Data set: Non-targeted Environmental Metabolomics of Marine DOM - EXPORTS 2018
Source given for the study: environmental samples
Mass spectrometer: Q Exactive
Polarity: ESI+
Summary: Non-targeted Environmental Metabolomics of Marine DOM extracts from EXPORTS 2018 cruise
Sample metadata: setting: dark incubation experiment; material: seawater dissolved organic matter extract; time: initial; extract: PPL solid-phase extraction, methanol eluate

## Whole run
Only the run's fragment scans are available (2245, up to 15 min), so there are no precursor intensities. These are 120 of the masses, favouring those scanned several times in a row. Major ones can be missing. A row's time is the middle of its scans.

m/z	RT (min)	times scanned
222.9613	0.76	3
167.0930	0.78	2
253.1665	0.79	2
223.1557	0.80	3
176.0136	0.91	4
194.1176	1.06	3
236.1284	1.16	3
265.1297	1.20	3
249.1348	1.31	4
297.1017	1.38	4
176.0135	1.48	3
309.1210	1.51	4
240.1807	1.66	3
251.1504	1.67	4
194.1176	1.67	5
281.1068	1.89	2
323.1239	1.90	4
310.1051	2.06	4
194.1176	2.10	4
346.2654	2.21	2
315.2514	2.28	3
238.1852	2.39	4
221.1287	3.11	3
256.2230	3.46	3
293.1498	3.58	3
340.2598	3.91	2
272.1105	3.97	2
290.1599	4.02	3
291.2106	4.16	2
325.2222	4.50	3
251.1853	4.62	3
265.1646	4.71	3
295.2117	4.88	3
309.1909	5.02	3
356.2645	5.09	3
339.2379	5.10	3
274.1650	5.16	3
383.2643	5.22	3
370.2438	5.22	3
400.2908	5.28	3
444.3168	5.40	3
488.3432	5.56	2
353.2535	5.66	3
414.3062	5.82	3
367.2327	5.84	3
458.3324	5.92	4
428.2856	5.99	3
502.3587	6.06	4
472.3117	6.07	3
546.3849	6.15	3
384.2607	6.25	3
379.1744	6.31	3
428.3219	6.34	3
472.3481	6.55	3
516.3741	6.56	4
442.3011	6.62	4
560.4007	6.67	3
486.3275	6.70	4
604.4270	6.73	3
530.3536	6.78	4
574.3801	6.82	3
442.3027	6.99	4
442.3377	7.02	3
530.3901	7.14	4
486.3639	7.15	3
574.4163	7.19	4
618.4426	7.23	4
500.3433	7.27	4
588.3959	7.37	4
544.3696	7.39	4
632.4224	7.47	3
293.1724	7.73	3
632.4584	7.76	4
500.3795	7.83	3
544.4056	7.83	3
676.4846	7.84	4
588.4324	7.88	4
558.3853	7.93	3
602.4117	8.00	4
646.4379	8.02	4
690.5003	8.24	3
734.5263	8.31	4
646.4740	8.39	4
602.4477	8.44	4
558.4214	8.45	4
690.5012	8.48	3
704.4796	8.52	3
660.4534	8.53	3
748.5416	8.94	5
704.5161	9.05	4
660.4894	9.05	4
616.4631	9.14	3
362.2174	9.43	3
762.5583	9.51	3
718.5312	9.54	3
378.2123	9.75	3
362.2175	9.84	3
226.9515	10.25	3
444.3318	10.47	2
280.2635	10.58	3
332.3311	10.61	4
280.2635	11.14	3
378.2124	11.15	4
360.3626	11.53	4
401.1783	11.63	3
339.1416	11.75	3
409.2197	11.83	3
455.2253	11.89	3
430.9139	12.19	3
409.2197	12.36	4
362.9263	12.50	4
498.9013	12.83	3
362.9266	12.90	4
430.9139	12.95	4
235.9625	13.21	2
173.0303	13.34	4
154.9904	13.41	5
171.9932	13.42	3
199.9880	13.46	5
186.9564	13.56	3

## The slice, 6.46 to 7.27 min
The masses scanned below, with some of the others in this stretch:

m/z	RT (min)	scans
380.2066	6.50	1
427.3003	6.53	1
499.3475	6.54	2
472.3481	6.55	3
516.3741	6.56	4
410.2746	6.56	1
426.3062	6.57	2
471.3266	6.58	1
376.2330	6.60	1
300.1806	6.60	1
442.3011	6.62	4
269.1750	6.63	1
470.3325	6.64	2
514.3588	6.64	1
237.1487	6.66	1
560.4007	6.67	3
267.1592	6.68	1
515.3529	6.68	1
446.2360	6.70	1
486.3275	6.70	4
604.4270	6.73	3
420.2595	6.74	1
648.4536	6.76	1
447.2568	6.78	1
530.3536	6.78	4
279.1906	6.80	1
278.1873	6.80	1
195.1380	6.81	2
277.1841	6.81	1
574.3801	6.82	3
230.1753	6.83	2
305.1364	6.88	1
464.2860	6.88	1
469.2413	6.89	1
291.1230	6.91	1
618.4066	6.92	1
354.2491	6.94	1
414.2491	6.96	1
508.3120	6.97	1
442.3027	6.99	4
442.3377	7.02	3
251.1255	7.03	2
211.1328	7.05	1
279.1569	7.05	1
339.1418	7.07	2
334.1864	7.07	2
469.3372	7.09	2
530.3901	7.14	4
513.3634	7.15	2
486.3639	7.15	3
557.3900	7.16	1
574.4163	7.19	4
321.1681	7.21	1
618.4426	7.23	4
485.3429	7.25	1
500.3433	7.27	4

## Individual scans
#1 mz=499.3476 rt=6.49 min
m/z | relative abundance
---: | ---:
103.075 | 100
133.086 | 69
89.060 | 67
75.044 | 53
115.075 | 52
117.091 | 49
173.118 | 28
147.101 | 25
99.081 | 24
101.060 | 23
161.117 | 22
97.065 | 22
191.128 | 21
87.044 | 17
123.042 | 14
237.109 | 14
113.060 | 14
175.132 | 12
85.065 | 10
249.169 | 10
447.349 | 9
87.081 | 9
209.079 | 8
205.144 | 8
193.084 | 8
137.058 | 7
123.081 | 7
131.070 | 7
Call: C24H51O10+; most likely C24H50O10 as [M+H]+. No structure assigned.
Assigned peaks: 75.044 = C3H7O2+ | 85.065 = C5H9O+ | 87.044 = C4H7O2+ | 87.081 = C5H11O+ | 89.060 = C4H9O2+ | 97.065 = C6H9O+ | 99.081 = C6H11O+ | 101.060 = C5H9O2+ | 103.075 = C5H11O2+ | 113.060 = C6H9O2+ | 115.075 = C6H11O2+ | 117.091 = C6H13O2+ | 123.081 = C8H11O+ | 131.070 = C6H11O3+ | 133.086 = C6H13O3+ | 147.101 = C7H15O3+ | 161.117 = C8H17O3+ | 173.118 = C9H17O3+ | 175.132 = C9H19O3+ | 191.128 = C9H19O4+ | 205.144 = C10H21O4+

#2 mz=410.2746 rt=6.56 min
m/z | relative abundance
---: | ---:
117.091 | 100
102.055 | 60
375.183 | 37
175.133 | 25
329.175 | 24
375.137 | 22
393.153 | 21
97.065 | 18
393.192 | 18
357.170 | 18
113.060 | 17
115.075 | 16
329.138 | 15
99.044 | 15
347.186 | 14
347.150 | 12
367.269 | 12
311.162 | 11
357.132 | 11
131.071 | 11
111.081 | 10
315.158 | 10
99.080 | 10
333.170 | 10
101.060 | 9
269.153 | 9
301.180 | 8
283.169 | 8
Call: Tentative composition C19H40NO8+.
Assigned peaks: 97.065 = C6H9O+ | 99.044 = C5H7O2+ | 99.080 = C6H11O+ | 101.060 = C5H9O2+ | 102.055 = C4H8NO2+ | 111.081 = C7H11O+ | 113.060 = C6H9O2+ | 115.075 = C6H11O2+ | 117.091 = C6H13O2+ | 131.071 = C6H11O3+ | 175.133 = C9H19O3+ | 367.269 = C18H39O7+ (loss of HNCO)

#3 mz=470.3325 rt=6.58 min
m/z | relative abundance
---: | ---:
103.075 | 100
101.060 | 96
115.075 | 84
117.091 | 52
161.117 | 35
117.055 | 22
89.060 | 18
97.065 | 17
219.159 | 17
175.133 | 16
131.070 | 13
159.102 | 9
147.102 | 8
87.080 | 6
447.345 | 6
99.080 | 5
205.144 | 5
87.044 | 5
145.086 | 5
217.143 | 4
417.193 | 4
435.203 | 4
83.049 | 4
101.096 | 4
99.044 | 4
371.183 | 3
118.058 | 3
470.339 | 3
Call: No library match. Tentative formulas, best first: C22H48NO9+ 0.63. If right, neutral C22H44O9, [M+NH4]+. Under C22H48NO9+: peaks explained: 219.159 C11H23O4+, 217.143 C11H21O4+, 205.144 C10H21O4+, 175.133 C9H19O3+, 161.117 C8H17O3+, 159.102 C8H15O3+, 147.102 C7H15O3+, 145.086 C7H13O3+, 131.070 C6H11O3+, 117.091 C6H13O2+, 117.055 C5H9O3+, 115.075 C6H11O2+, 103.075 C5H11O2+, 101.060 C5H9O2+, 99.080 C6H11O+, 97.065 C6H9O+, 89.060 C4H9O2+, 87.080 C5H11O+, 87.044 C4H7O2+.

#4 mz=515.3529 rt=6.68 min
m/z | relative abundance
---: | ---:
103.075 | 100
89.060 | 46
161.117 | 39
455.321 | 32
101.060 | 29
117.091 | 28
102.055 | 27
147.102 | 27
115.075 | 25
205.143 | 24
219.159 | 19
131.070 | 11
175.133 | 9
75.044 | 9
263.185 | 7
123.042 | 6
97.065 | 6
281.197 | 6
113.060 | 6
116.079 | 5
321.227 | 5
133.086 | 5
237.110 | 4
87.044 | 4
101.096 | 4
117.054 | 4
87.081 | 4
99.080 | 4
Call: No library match. No formula scored well. Low-mass fragments fit 161.117 C8H17O3+, 147.102 C7H15O3+, 131.070 C6H11O3+, 117.091 C6H13O2+, 115.075 C6H11O2+, 113.060 C6H9O2+, 103.075 C5H11O2+, 102.055 C4H8NO2+, 101.060 C5H9O2+, 97.065 C6H9O+, 89.060 C4H9O2+, 75.044 C3H7O2+.

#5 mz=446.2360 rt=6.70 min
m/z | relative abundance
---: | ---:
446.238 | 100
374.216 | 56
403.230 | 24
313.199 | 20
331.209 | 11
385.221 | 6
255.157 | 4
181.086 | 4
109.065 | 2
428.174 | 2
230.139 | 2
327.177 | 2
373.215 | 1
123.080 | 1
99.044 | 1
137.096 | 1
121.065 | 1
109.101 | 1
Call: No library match. Tentative formulas, best first: C19H37NNaO9+ 0.22. Precursor loses HNCO to 403.230.

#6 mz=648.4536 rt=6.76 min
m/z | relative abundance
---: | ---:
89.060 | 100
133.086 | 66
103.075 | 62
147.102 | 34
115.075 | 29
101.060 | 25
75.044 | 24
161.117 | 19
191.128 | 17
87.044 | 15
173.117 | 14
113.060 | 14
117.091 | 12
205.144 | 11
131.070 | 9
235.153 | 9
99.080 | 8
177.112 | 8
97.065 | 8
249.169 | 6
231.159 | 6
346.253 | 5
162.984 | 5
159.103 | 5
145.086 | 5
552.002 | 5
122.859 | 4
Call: C30H66NO13+; most likely C30H62O13 as [M+NH4]+. No structure assigned. Class: Organooxygen compounds.
Assigned peaks: 75.044 = C3H7O2+ | 87.044 = C4H7O2+ | 89.060 = C4H9O2+ | 97.065 = C6H9O+ | 99.080 = C6H11O+ | 101.060 = C5H9O2+ | 103.075 = C5H11O2+ | 113.060 = C6H9O2+ | 115.075 = C6H11O2+ | 117.091 = C6H13O2+ | 131.070 = C6H11O3+ | 133.086 = C6H13O3+ | 145.086 = C7H13O3+ | 147.102 = C7H15O3+ | 161.117 = C8H17O3+ | 173.117 = C9H17O3+ | 177.112 = C8H17O4+ | 191.128 = C9H19O4+ | 205.144 = C10H21O4+ | 231.159 = C12H23O4+ | 235.153 = C11H23O5+ | 249.169 = C12H25O5+ | 346.253 = C25H32N+

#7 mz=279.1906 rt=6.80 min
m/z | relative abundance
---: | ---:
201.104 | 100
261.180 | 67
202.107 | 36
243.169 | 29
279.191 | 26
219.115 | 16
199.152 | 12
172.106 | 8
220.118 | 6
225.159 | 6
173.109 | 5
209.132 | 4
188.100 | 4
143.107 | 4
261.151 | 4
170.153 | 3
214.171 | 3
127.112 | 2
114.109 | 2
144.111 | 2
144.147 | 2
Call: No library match. No formula scored well. Precursor loses H2O to 261.180, 2 H2O to 243.169.

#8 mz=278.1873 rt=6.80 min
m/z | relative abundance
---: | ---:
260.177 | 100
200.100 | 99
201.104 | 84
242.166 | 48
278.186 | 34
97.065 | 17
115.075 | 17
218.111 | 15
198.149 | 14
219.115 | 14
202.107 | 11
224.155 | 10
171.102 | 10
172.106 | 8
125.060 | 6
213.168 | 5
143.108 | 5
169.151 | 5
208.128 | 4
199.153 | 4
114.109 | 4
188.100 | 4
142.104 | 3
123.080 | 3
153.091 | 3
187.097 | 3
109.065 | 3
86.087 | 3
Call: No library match. No formula scored well. Precursor loses H2O to 260.177, 2 H2O to 242.166, C3H9N to 219.115. Low-mass fragments fit 125.060 C7H9O2+, 115.075 C6H11O2+, 97.065 C6H9O+.

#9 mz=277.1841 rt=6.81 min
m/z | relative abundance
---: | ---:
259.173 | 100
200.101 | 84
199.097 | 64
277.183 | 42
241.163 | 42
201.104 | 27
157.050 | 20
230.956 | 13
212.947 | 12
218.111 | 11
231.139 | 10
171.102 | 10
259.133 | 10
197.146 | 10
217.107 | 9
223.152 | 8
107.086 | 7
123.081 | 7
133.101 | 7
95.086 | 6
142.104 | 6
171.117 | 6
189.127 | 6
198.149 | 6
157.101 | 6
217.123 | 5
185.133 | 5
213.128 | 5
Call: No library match. No formula scored well. Precursor loses H2O to 259.173, 2 H2O to 241.163, C3H9N to 218.111.

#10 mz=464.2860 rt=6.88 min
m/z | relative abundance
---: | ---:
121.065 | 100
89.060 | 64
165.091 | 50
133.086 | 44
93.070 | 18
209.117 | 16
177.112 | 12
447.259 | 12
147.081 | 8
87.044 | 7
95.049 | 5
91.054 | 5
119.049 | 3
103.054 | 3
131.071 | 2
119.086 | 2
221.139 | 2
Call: [M+NH4]+ of C22H38O9; best candidate, uncertain: OCCOCCOCCOCCOCCOCCOCCOCCOc1ccccc1. Class: Phenol ethers.
Assigned peaks: 87.044 = C4H7O2+ | 89.060 = C4H9O2+ | 91.054 = C7H7+ | 93.070 = C7H9+ | 95.049 = C6H7O+ | 121.065 = C8H9O+ | 133.086 = C6H13O3+ | 147.081 = C10H11O+ | 165.091 = C10H13O2+ | 177.112 = C8H17O4+ | 209.117 = C12H17O3+ | 447.259 = C22H39O9+ (loss of NH3)
Structure candidates for C22H38O9 [M+NH4]+, most likely first: OCCOCCOCCOCCOCCOCCOCCOCCOc1ccccc1 (68%) | none of these (32%)

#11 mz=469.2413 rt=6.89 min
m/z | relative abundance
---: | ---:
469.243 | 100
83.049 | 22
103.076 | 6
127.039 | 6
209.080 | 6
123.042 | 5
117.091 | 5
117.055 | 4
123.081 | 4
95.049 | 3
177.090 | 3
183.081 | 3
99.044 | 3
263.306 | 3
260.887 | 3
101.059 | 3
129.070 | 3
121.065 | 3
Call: Appears at about the same time as scan 10, and together they fit one molecule, C22H38O9, as [M+NH4]+ there and [M+Na]+ here. [M+Na]+ of C22H38O9; best candidate, uncertain: OCCOCCOCCOCCOCCOCCOCCOCCOc1ccccc1. Class: Phenol ethers. This ion alone may not settle the call.
Assigned peaks: 83.049 = C5H7O+ | 95.049 = C6H7O+ | 99.044 = C5H7O2+ | 101.059 = C5H9O2+ | 103.076 = C5H11O2+ | 117.055 = C5H9O3+ | 117.091 = C6H13O2+ | 121.065 = C8H9O+ | 123.042 = C5H8NaO2+ | 123.081 = C8H11O+ | 127.039 = C6H7O3+ | 129.070 = C10H9+ | 183.081 = C13H11O+ | 469.243 = C22H38NaO9+ precursor

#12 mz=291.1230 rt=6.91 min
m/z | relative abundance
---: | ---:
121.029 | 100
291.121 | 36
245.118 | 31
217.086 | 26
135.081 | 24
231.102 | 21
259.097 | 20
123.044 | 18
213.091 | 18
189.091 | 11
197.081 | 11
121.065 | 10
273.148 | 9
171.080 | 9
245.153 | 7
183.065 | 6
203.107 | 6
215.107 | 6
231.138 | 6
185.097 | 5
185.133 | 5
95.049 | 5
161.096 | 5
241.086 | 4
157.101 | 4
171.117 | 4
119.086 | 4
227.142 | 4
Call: C16H19O5+; most likely C16H18O5 as [M+H]+. No structure assigned.
Assigned peaks: 95.049 = C6H7O+ (loss of C10H12O4) | 119.086 = C9H11+ (loss of C7H8O5) | 121.029 = C7H5O2+ (loss of C9H14O3) | 121.065 = C8H9O+ (loss of C8H10O4) | 123.044 = C7H7O2+ (loss of C9H12O3) | 135.081 = C9H11O+ (loss of C7H8O4) | 157.101 = C12H13+ (loss of C4H6O5) | 161.096 = C11H13O+ (loss of C5H6O4) | 171.080 = C12H11O+ (loss of C4H8O4) | 171.117 = C13H15+ (loss of C3H4O5) | 183.065 = C9H11O4+ (loss of C7H8O) | 185.097 = C13H13O+ (loss of C3H6O4) | 185.133 = C14H17+ (loss of C2H2O5) | 189.091 = C12H13O2+ (loss of C4H6O3) | 197.081 = C10H13O4+ (loss of C6H6O) | 203.107 = C13H15O2+ (loss of C3H4O3) | 213.091 = C14H13O2+ (loss of C2H6O3) | 215.107 = C14H15O2+ (loss of C2H4O3) | 217.086 = C13H13O3+ (loss of C3H6O2) | 231.102 = C14H15O3+ (loss of C2H4O2) | 241.086 = C15H13O3+ | 245.118 = C15H17O3+ (loss of CH2O2) | 259.097 = C15H15O4+ (loss of CH4O) | 291.121 = C16H19O5+ precursor

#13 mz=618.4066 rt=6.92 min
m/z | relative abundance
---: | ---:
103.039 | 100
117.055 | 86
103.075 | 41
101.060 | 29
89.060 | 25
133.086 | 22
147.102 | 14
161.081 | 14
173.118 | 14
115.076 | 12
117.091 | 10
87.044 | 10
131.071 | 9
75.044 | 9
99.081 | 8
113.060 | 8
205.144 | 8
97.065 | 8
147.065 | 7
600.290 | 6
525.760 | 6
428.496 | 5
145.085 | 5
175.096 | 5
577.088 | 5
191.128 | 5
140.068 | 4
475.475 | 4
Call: C28H60NO13+; most likely C28H56O13 as [M+NH4]+. No structure assigned.
Assigned peaks: 75.044 = C3H7O2+ | 87.044 = C4H7O2+ | 89.060 = C4H9O2+ | 97.065 = C6H9O+ | 99.081 = C6H11O+ | 101.060 = C5H9O2+ | 103.039 = C4H7O3+ | 103.075 = C5H11O2+ | 113.060 = C6H9O2+ | 115.076 = C6H11O2+ | 117.055 = C5H9O3+ | 117.091 = C6H13O2+ | 131.071 = C6H11O3+ | 133.086 = C6H13O3+ | 145.085 = C7H13O3+ | 147.065 = C6H11O4+ | 147.102 = C7H15O3+ | 161.081 = C7H13O4+ | 173.118 = C9H17O3+ | 175.096 = C8H15O4+ | 191.128 = C9H19O4+ | 205.144 = C10H21O4+

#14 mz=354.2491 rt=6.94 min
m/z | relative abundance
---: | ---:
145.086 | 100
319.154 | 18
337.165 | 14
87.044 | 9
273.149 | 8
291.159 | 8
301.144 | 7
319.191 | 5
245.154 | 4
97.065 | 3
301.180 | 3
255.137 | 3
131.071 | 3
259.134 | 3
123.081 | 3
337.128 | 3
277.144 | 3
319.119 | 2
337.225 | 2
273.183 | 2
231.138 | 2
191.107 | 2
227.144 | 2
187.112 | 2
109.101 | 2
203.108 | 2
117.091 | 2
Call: C16H36NO7+; most likely C16H32O7 as [M+NH4]+. No structure assigned.
Assigned peaks: 87.044 = C4H7O2+ | 145.086 = C7H13O3+

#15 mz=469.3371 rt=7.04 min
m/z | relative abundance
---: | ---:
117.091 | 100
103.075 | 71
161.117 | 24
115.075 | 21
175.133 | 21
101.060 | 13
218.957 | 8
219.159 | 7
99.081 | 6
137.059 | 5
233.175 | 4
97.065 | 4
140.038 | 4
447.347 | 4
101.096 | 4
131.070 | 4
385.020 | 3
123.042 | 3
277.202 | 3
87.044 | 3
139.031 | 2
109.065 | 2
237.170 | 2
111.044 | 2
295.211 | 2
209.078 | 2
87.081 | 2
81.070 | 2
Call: C23H49O9+; most likely C23H48O9 as [M+H]+. No structure assigned.
Assigned peaks: 97.065 = C6H9O+ | 99.081 = C6H11O+ | 101.060 = C5H9O2+ | 101.096 = C6H13O+ | 103.075 = C5H11O2+ | 115.075 = C6H11O2+ | 117.091 = C6H13O2+ | 137.059 = C8H9O2+ | 161.117 = C8H17O3+ | 175.133 = C9H19O3+ | 219.159 = C11H23O4+ | 233.175 = C12H25O4+

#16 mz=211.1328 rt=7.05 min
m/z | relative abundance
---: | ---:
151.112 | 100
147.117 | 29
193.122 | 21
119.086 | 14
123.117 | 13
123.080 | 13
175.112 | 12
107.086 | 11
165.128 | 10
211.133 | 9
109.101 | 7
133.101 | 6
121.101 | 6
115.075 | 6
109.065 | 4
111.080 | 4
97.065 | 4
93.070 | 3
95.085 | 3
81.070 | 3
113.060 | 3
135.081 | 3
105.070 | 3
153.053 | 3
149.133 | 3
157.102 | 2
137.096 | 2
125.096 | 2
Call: C12H19O3+; most likely C12H18O3 as [M+H]+. No structure assigned.
Assigned peaks: 107.086 = C8H11+ (loss of C4H8O3) | 109.065 = C7H9O+ (loss of C5H10O2) | 109.101 = C8H13+ (loss of C4H6O3) | 111.080 = C7H11O+ (loss of C5H8O2) | 115.075 = C6H11O2+ (loss of C6H8O) | 119.086 = C9H11+ (loss of C3H8O3) | 121.101 = C9H13+ (loss of C3H6O3) | 123.080 = C8H11O+ (loss of C4H8O2) | 123.117 = C9H15+ (loss of C3H4O3) | 133.101 = C10H13+ (loss of C2H6O3) | 147.117 = C11H15+ (loss of CH2O2 + H2O) | 151.112 = C10H15O+ (loss of C2H4O2) | 165.128 = C11H17O+ (loss of CH2O2) | 175.112 = C12H15O+ (loss of 2 H2O) | 193.122 = C12H17O2+ (loss of H2O) | 211.133 = C12H19O3+ precursor

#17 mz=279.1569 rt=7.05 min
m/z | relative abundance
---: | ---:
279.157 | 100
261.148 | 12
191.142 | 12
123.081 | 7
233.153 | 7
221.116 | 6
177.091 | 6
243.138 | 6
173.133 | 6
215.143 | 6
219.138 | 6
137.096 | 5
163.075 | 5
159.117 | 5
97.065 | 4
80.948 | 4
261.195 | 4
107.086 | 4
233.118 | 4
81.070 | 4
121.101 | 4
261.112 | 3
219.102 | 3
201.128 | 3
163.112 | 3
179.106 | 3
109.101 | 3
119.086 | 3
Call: Tentative composition C14H24NaO4+. The call may need more than this one scan.
Assigned peaks: 81.070 = C6H9+ (loss of C8H15NaO4) | 97.065 = C6H9O+ (loss of C8H15NaO3) | 107.086 = C8H11+ (loss of C6H13NaO4) | 109.101 = C8H13+ (loss of C6H11NaO4) | 119.086 = C9H11+ | 121.101 = C9H13+ (loss of C5H11NaO4) | 123.081 = C8H11O+ (loss of C6H13NaO3) | 137.096 = C9H13O+ (loss of C5H11NaO3) | 159.117 = C12H15+ | 163.112 = C11H15O+ | 173.133 = C13H17+ | 177.091 = C11H13O2+ | 179.106 = C11H15O2+ | 191.142 = C11H20NaO+ (loss of C3H4O3) | 201.128 = C14H17O+ | 219.138 = C14H19O2+ | 279.157 = C14H24NaO4+ precursor

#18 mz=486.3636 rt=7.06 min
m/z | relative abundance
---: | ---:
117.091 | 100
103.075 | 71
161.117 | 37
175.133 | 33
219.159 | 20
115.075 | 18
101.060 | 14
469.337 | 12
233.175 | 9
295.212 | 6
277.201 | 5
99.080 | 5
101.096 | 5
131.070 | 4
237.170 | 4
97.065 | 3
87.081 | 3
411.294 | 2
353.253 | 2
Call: Appears at about the same time as scan 15, and the two masses fit one molecule, C23H48O9, as [M+H]+ there and [M+NH4]+ here. The ion is then C23H52NO9+.
Assigned peaks: 99.080 = C6H11O+ | 101.060 = C5H9O2+ | 101.096 = C6H13O+ | 103.075 = C5H11O2+ | 115.075 = C6H11O2+ | 117.091 = C6H13O2+ | 131.070 = C6H11O3+ | 161.117 = C8H17O3+ | 175.133 = C9H19O3+ | 219.159 = C11H23O4+ | 233.175 = C12H25O4+ | 295.212 = C14H31O6+ (loss of C9H21NO3) | 469.337 = C23H49O9+ (loss of NH3)

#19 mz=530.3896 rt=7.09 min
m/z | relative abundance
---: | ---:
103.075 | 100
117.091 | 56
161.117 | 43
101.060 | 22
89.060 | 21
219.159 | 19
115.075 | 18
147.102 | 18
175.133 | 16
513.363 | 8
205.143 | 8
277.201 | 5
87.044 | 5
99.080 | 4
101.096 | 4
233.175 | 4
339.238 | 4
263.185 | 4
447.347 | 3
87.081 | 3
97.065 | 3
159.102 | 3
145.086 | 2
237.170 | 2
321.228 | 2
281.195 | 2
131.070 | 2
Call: C25H56NO10+; most likely C25H52O10 as [M+NH4]+. No structure assigned.
Assigned peaks: 87.044 = C4H7O2+ | 89.060 = C4H9O2+ | 99.080 = C6H11O+ | 101.060 = C5H9O2+ | 101.096 = C6H13O+ | 103.075 = C5H11O2+ | 115.075 = C6H11O2+ | 117.091 = C6H13O2+ | 147.102 = C7H15O3+ | 161.117 = C8H17O3+ | 175.133 = C9H19O3+ | 205.143 = C10H21O4+ | 219.159 = C11H23O4+ | 277.201 = C14H29O5+ | 513.363 = C25H53O10+ (loss of NH3)

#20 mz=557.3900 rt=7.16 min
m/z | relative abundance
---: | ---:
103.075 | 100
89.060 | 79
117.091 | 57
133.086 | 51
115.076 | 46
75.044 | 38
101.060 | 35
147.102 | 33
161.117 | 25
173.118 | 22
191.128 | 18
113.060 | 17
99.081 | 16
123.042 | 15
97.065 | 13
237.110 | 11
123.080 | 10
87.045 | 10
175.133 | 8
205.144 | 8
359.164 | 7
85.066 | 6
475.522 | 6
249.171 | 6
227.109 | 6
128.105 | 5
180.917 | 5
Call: C27H57O11+; most likely C27H56O11 as [M+H]+. No structure assigned.
Assigned peaks: 75.044 = C3H7O2+ | 85.066 = C5H9O+ | 87.045 = C4H7O2+ | 89.060 = C4H9O2+ | 97.065 = C6H9O+ | 99.081 = C6H11O+ | 101.060 = C5H9O2+ | 103.075 = C5H11O2+ | 113.060 = C6H9O2+ | 115.076 = C6H11O2+ | 117.091 = C6H13O2+ | 123.080 = C8H11O+ | 133.086 = C6H13O3+ | 147.102 = C7H15O3+ | 161.117 = C8H17O3+ | 173.118 = C9H17O3+ | 175.133 = C9H19O3+ | 191.128 = C9H19O4+ | 205.144 = C10H21O4+ | 249.171 = C12H25O5+

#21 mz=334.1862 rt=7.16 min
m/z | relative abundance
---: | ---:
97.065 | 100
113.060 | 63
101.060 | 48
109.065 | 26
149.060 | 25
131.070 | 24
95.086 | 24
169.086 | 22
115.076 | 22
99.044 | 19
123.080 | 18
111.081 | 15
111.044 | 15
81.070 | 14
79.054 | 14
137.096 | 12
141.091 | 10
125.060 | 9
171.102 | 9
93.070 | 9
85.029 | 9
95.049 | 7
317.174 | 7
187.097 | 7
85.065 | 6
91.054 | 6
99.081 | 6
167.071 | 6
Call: C15H28NO7+; most likely C15H24O7 as [M+NH4]+. No structure assigned.
Assigned peaks: 79.054 = C6H7+ | 81.070 = C6H9+ | 85.029 = C4H5O2+ | 85.065 = C5H9O+ | 91.054 = C7H7+ | 93.070 = C7H9+ | 95.049 = C6H7O+ | 95.086 = C7H11+ | 97.065 = C6H9O+ | 99.044 = C5H7O2+ | 99.081 = C6H11O+ | 101.060 = C5H9O2+ | 109.065 = C7H9O+ | 111.044 = C6H7O2+ | 111.081 = C7H11O+ | 113.060 = C6H9O2+ | 115.076 = C6H11O2+ | 123.080 = C8H11O+ | 125.060 = C7H9O2+ | 131.070 = C6H11O3+ | 137.096 = C9H13O+ (loss of C6H15NO6) | 141.091 = C8H13O2+ (loss of C7H15NO5) | 149.060 = C9H9O2+ | 167.071 = C9H11O3+ | 169.086 = C9H13O3+ (loss of C6H15NO4) | 171.102 = C9H15O3+ (loss of C6H13NO4) | 187.097 = C9H15O4+ (loss of C6H13NO3)
Structure candidates for C15H24O7 [M+NH4]+, most likely first: CC1(C)OCC(C2OC(C)(C)OC2C2OC(C)(C)OC2=O)O1 (11%) | none of these (89%)

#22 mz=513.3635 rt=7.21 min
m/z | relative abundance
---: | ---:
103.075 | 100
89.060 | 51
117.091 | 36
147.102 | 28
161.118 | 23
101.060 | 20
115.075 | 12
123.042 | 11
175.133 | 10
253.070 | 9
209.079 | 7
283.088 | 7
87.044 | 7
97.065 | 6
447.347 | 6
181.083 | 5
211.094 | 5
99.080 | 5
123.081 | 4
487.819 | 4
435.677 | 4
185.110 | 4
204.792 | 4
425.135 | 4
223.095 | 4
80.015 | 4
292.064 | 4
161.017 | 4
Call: Elutes with scan 19, and together they fit one molecule, C25H52O10, as [M+NH4]+ there and [M+H]+ here. So this ion is probably C25H53O10+.
Assigned peaks: 87.044 = C4H7O2+ | 89.060 = C4H9O2+ | 97.065 = C6H9O+ | 99.080 = C6H11O+ | 101.060 = C5H9O2+ | 103.075 = C5H11O2+ | 115.075 = C6H11O2+ | 117.091 = C6H13O2+ | 123.081 = C8H11O+ | 147.102 = C7H15O3+ | 161.118 = C8H17O3+ | 175.133 = C9H19O3+

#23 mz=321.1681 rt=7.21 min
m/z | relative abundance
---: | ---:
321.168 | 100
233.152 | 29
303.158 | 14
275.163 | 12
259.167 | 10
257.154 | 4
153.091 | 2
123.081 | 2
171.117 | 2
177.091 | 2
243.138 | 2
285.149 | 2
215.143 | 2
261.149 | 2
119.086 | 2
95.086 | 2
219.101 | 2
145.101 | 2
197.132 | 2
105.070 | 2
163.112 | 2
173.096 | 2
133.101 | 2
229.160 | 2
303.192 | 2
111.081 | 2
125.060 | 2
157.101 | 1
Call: C16H26NaO5+; most likely C16H26O5 as [M+Na]+. No structure assigned.
Assigned peaks: 95.086 = C7H11+ | 105.070 = C8H9+ | 111.081 = C7H11O+ | 119.086 = C9H11+ | 123.081 = C8H11O+ (loss of C8H15NaO4) | 125.060 = C7H9O2+ (loss of C9H17NaO3) | 133.101 = C10H13+ (loss of C6H13NaO5) | 145.101 = C11H13+ | 153.091 = C9H13O2+ (loss of C7H13NaO3) | 157.101 = C12H13+ | 163.112 = C11H15O+ (loss of C5H11NaO4) | 171.117 = C13H15+ | 173.096 = C12H13O+ | 177.091 = C11H13O2+ | 197.132 = C15H17+ | 215.143 = C15H19O+ | 219.101 = C13H15O3+ | 233.152 = C13H22NaO2+ (loss of C3H4O3) | 243.138 = C16H19O2+ | 259.167 = C15H24NaO2+ (loss of CH2O3) | 261.149 = C16H21O3+ | 275.163 = C15H24NaO3+ (loss of CH2O2) | 321.168 = C16H26NaO5+ precursor
Structure candidates for C16H26O5 [M+Na]+, most likely first: CC1CCC2(C)C(C)C(O)OC3OC4(C)CCC1C32OO4 (13%) | CC1CCC2C(C)C(O)OC3OC4(C)CCC1C32COO4 (7%) | CC1CCC2C(C)C(O)OC3OC4(C)CCCC1C32OO4 (3%) | none of these (77%)

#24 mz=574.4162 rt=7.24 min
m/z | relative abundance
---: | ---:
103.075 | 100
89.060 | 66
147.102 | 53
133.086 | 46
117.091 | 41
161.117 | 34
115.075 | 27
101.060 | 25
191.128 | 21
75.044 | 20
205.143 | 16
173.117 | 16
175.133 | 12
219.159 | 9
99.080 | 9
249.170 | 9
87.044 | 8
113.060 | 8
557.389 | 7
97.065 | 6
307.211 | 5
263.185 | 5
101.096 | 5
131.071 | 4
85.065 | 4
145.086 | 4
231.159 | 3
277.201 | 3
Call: Elutes with scan 20, and the two masses fit one molecule, C27H56O11, as [M+H]+ there and [M+NH4]+ here. So this ion is probably C27H60NO11+.
Assigned peaks: 75.044 = C3H7O2+ | 85.065 = C5H9O+ | 87.044 = C4H7O2+ | 89.060 = C4H9O2+ | 97.065 = C6H9O+ | 99.080 = C6H11O+ | 101.060 = C5H9O2+ | 101.096 = C6H13O+ | 103.075 = C5H11O2+ | 113.060 = C6H9O2+ | 115.075 = C6H11O2+ | 117.091 = C6H13O2+ | 131.071 = C6H11O3+ | 133.086 = C6H13O3+ | 147.102 = C7H15O3+ | 161.117 = C8H17O3+ | 173.117 = C9H17O3+ | 175.133 = C9H19O3+ | 191.128 = C9H19O4+ | 205.143 = C10H21O4+ | 219.159 = C11H23O4+ | 249.170 = C12H25O5+ | 263.185 = C13H27O5+ | 307.211 = C15H31O6+ | 557.389 = C27H57O11+ (loss of NH3)

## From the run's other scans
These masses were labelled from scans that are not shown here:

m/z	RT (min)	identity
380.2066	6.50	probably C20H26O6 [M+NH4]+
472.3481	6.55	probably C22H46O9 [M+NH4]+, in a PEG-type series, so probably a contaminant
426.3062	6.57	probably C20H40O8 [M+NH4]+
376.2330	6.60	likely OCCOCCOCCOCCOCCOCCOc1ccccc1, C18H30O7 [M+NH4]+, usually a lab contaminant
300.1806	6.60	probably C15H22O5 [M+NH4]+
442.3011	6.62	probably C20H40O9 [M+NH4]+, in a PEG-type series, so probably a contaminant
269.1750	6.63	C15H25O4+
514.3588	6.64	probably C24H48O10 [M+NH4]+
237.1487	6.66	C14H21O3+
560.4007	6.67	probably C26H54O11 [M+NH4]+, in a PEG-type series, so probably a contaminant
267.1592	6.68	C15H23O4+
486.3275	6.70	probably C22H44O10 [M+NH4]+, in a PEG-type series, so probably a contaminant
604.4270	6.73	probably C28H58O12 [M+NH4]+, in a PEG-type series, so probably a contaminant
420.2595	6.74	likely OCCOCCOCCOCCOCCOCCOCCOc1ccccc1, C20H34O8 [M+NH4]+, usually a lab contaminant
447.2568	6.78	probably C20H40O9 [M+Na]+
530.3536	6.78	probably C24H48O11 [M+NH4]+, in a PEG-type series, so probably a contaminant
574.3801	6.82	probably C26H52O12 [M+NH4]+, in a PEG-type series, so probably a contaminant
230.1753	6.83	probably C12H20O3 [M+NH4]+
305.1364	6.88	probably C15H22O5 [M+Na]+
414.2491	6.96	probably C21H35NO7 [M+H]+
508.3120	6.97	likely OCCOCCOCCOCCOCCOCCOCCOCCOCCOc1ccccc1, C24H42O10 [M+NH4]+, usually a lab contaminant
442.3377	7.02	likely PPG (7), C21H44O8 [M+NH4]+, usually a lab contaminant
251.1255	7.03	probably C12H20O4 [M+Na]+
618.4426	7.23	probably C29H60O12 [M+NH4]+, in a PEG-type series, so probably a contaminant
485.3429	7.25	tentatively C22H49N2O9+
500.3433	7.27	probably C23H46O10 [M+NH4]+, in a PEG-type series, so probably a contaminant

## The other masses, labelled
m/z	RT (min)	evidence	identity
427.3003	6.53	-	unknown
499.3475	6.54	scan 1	probably C24H50O10 [M+H]+
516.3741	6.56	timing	probably [M+NH4]+ of the molecule that gives 499.3475 (C24H50O10)
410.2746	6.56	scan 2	tentatively C19H40NO8+
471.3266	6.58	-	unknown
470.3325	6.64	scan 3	unknown
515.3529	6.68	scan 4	unknown
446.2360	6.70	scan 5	unknown
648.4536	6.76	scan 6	probably C30H62O13 [M+NH4]+, in a PEG-type series, so probably a contaminant
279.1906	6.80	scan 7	unknown
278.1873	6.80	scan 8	unknown
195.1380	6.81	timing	probably [M+H-H2O]+ of the molecule that gives 230.1753 (C12H20O3)
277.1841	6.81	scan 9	unknown
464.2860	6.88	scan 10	tentatively OCCOCCOCCOCCOCCOCCOCCOCCOc1ccccc1, C22H38O9 [M+NH4]+, usually a lab contaminant
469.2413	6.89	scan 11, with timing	probably [M+Na]+ of the molecule that gives 464.2860 (tentatively OCCOCCOCCOCCOCCOCCOCCOCCOc1ccccc1), usually a lab contaminant
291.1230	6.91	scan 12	probably C16H18O5 [M+H]+
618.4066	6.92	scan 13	probably C28H56O13 [M+NH4]+, in a PEG-type series, so probably a contaminant
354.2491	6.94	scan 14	probably C16H32O7 [M+NH4]+
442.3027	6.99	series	likely an ethoxylated polymer, one of a series 44.026 Da apart in neutral mass
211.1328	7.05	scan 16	probably C12H18O3 [M+H]+
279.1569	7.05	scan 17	tentatively C14H24NaO4+
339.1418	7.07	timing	probably [M+Na]+ of the molecule that gives 334.1864 (C15H24O7)
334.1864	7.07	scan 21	probably C15H24O7 [M+NH4]+
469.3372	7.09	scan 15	probably C23H48O9 [M+H]+
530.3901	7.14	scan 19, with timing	probably [M+NH4]+ of the molecule that gives 513.3634 (C25H52O10)
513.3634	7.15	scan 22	probably C25H52O10 [M+H]+
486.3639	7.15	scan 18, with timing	probably [M+NH4]+ of the molecule that gives 469.3372 (C23H48O9)
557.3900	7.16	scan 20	probably C27H56O11 [M+H]+
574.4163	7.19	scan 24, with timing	probably [M+NH4]+ of the molecule that gives 557.3900 (C27H56O11)
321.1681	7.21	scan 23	probably C16H26O5 [M+Na]+

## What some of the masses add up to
- At 6.54 min, 2 masses probably come from one molecule, C24H50O10: 499.3475 [M+H]+ and 516.3741 [M+NH4]+.
- At 6.83 min, 2 masses probably come from one molecule, C12H20O3: 230.1753 [M+NH4]+ and 195.1380 [M+H-H2O]+.
- At 6.88 min, 2 masses probably come from one molecule, tentatively OCCOCCOCCOCCOCCOCCOCCOCCOc1ccccc1 (C22H38O9), usually a lab contaminant: 464.2860 [M+NH4]+ and 469.2413 [M+Na]+.
- At 7.07 min, 2 masses probably come from one molecule, C15H24O7: 334.1864 [M+NH4]+ and 339.1418 [M+Na]+.
- At 7.09 min, 2 masses probably come from one molecule, C23H48O9: 469.3372 [M+H]+ and 486.3639 [M+NH4]+.
- At 7.15 min, 2 masses probably come from one molecule, C25H52O10: 513.3634 [M+H]+ and 530.3901 [M+NH4]+.
- At 7.16 min, 2 masses probably come from one molecule, C27H56O11: 557.3900 [M+H]+ and 574.4163 [M+NH4]+.